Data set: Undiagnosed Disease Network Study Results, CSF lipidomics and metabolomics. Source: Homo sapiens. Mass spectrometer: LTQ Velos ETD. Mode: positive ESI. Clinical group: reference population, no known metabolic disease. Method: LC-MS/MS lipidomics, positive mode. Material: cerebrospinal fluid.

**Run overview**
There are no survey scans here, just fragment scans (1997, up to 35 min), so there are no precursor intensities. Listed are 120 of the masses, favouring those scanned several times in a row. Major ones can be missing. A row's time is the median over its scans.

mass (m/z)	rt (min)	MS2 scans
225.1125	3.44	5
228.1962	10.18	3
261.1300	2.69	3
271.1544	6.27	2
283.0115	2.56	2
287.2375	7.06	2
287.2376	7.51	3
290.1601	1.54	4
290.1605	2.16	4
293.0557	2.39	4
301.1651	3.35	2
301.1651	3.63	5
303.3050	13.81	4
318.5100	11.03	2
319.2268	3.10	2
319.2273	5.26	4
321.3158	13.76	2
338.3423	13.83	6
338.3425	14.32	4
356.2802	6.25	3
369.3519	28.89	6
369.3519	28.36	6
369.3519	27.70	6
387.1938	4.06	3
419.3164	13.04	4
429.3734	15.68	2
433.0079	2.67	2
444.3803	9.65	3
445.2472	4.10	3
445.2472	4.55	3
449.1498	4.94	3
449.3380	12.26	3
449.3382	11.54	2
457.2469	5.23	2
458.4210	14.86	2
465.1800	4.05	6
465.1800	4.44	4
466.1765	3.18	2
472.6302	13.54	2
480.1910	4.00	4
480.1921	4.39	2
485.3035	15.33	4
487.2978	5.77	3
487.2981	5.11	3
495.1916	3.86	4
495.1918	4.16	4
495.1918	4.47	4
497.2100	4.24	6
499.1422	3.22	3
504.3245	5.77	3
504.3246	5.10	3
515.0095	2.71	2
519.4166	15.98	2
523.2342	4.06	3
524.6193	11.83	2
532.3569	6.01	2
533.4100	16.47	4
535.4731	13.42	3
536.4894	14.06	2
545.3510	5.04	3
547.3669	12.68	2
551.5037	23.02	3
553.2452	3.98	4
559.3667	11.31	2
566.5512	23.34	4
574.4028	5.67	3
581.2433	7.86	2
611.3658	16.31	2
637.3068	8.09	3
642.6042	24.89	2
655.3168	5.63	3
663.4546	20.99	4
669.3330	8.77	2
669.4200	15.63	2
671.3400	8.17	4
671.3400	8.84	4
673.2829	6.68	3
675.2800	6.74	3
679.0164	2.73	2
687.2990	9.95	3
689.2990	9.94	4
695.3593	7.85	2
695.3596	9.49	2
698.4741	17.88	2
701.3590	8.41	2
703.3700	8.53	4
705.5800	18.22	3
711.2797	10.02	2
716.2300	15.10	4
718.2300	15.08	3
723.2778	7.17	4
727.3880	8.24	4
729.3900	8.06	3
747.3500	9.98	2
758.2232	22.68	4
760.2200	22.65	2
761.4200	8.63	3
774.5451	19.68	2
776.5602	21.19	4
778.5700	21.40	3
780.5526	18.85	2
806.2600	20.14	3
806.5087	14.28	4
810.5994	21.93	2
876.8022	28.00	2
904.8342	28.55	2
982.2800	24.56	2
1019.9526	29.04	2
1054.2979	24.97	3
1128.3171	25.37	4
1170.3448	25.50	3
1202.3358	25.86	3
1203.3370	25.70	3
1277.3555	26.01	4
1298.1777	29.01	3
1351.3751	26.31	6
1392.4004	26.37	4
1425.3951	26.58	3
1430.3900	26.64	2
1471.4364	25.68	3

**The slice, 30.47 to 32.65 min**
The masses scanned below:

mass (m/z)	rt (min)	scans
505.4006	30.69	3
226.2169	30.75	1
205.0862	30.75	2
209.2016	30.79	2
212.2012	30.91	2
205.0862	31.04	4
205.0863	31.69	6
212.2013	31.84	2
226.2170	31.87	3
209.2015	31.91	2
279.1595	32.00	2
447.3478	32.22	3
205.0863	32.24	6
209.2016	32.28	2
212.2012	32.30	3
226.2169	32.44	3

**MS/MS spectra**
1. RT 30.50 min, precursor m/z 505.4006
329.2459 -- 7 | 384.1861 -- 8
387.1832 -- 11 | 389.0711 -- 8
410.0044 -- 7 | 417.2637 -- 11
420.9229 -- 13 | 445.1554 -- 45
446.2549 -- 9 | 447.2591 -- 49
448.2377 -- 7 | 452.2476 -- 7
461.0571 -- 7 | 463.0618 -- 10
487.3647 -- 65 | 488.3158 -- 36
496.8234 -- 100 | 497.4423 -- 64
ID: Tentative composition C30H53N2O4+. A better scan would help confirm this.

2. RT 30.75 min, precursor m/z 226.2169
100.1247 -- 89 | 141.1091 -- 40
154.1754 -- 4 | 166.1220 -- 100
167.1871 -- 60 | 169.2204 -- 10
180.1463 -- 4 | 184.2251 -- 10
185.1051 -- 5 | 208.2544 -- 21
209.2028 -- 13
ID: Tentative composition C14H28NO+. A better scan would help confirm this.

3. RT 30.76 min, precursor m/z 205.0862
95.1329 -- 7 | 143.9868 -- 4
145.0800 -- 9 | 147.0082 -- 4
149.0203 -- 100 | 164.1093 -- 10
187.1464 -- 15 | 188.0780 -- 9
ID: Tentative composition C12H13O3+. Some main peaks are unassigned, so the spectrum may be mixed.

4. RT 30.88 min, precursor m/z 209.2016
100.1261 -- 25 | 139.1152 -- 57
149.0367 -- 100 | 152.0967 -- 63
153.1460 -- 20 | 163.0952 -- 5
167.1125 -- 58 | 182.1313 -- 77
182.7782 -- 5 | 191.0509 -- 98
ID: Reads as siloxane background ion. A better scan would help confirm this. Estimated probability 0.85.

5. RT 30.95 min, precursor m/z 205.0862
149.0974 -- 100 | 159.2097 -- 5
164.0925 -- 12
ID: Tentative composition C12H13O3+.

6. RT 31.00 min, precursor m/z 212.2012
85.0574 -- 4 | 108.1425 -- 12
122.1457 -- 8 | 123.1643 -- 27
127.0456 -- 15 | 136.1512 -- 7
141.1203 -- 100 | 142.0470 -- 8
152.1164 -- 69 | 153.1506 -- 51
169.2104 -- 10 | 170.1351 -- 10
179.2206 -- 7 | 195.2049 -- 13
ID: Tentative composition C13H26NO+.

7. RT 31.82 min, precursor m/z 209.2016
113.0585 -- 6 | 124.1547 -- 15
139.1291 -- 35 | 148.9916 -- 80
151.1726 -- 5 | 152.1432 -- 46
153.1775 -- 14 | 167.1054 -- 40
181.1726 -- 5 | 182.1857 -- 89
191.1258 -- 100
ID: Tentative composition C13H25N2+. A better scan would help confirm this.

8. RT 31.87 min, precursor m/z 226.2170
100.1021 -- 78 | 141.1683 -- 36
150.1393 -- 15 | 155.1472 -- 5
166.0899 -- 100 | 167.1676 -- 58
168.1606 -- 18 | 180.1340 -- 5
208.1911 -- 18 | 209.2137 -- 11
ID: Tentative composition C14H28NO+. A better scan would help confirm this.

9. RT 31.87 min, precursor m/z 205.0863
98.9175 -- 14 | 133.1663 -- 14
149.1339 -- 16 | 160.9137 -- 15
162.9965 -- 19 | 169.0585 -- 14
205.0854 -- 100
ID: Tentative composition C12H13O3+. A better scan would help confirm this.

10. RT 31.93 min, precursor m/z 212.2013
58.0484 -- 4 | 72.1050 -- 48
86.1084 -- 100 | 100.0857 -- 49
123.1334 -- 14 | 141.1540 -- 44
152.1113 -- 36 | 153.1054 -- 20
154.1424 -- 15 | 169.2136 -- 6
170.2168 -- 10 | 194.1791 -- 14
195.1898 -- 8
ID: Tentative composition C13H26NO+.

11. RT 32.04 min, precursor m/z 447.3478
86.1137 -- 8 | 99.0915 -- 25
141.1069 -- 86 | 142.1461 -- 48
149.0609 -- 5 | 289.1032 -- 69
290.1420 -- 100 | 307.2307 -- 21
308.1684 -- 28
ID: Tentative composition C28H47O4+. A better scan would help confirm this. Some main peaks are unassigned, so the spectrum may be mixed.

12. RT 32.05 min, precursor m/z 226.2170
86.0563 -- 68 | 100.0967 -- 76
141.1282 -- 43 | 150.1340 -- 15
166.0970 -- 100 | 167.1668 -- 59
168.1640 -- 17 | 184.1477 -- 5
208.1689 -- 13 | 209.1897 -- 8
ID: Tentative composition C14H28NO+.

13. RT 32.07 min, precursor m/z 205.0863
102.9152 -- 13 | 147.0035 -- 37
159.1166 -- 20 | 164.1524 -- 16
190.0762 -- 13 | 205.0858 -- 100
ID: Tentative composition C12H13O3+. A better scan would help confirm this.

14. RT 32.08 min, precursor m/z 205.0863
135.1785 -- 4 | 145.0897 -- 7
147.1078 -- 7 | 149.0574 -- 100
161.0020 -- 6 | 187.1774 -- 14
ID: Ion formula C12H13O3+; adduct and structure open. A better scan would help confirm this. Some main peaks are unassigned, so the spectrum may be mixed.

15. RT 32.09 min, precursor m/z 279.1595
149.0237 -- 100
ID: [M+H]+ of C16H22O4; a weak lead is Dibutyl phthalate, CCCCOC(=O)c1ccccc1C(=O)OCCCC or something close to it. Estimated probability 0.52.
Annotated peaks: 149.0237: C8H5O3+ (C8H18O lost)

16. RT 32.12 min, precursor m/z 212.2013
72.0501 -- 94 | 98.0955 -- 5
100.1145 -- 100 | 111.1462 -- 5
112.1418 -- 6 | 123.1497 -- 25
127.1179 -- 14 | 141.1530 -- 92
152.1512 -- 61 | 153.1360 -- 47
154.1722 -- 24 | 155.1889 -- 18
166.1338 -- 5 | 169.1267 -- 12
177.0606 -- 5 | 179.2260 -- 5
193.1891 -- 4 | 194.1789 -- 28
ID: Tentative composition C13H26NO+. A better scan would help confirm this. Some main peaks are unassigned, so the spectrum may be mixed.

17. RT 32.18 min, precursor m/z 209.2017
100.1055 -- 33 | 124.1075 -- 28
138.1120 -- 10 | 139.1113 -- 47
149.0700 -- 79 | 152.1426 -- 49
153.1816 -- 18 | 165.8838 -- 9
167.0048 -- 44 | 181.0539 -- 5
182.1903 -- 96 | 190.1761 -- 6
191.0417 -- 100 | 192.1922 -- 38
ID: Tentative composition C13H25N2+. A better scan would help confirm this.

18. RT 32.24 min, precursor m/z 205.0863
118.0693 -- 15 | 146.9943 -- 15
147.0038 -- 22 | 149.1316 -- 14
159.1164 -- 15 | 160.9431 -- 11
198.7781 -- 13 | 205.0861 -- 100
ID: Tentative composition C12H13O3+. A better scan would help confirm this.

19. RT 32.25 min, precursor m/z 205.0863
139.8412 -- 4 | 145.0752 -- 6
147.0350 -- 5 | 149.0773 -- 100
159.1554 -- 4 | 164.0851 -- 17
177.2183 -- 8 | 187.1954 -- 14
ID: Ion formula C12H13O3+; adduct and structure open. A better scan would help confirm this. Some main peaks are unassigned, so the spectrum may be mixed.

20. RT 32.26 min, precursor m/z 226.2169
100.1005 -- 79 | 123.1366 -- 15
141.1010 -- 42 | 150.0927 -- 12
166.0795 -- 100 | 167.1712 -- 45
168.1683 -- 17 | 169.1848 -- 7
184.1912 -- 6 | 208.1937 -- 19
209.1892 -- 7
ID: Tentative composition C14H28NO+. A better scan would help confirm this. Some main peaks are unassigned, so the spectrum may be mixed.

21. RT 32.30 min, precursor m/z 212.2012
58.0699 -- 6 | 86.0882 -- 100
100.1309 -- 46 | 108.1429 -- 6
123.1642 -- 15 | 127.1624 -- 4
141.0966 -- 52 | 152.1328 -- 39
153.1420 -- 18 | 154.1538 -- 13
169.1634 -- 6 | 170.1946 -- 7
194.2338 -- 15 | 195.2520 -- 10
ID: Tentative composition C13H26NO+. Some main peaks are unassigned, so the spectrum may be mixed.

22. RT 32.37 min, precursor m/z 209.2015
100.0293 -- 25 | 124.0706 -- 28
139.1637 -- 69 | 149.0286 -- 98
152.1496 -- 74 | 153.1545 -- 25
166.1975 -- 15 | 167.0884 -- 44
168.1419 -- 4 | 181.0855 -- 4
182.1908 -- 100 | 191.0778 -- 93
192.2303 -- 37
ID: Tentative composition C13H25N2+. A better scan would help confirm this.

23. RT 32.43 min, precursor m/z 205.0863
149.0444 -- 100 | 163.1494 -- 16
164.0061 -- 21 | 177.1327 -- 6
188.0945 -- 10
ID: Tentative composition C12H13O3+. A better scan would help confirm this. Some main peaks are unassigned, so the spectrum may be mixed.

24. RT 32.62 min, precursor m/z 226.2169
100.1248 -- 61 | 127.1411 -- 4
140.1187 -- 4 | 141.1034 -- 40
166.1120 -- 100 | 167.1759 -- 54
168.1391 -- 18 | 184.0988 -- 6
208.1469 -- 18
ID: Tentative composition C14H28NO+. A better scan would help confirm this.

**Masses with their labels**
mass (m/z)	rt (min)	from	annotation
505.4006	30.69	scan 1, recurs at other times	tentatively C30H53N2O4+ (perhaps background, or a peak's tail)
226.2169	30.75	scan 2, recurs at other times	tentatively C14H28NO+ (perhaps background, or a peak's tail)
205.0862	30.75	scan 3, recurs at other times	tentatively C12H13O3+ (the spectrum may be mixed) (perhaps background, or a peak's tail)
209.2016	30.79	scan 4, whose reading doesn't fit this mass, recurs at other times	unlabelled (perhaps background, or a peak's tail)
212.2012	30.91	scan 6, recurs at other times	tentatively C13H26NO+ (perhaps background, or a peak's tail)
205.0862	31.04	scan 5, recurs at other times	tentatively C12H13O3+ (perhaps background, or a peak's tail)
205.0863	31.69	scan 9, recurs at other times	tentatively C12H13O3+ (perhaps background, or a peak's tail)
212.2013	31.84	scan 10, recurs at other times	tentatively C13H26NO+ (perhaps background, or a peak's tail)
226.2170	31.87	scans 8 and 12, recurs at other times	tentatively C14H28NO+ (perhaps background, or a peak's tail)
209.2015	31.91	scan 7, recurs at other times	tentatively C13H25N2+ (perhaps background, or a peak's tail)
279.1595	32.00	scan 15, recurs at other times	tentatively Dibutyl phthalate or an isomer, C16H22O4 [M+H]+, usually a lab contaminant (perhaps background, or a peak's tail)
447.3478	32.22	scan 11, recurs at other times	tentatively C28H47O4+ (the spectrum may be mixed) (perhaps background, or a peak's tail)
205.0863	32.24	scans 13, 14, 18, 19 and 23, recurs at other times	tentatively C12H13O3+ (perhaps background, or a peak's tail)
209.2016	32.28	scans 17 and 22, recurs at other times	tentatively C13H25N2+ (perhaps background, or a peak's tail)
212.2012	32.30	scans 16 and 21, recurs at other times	tentatively C13H26NO+ (the spectrum may be mixed) (perhaps background, or a peak's tail)
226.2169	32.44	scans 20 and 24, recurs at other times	tentatively C14H28NO+ (the spectrum may be mixed) (perhaps background, or a peak's tail)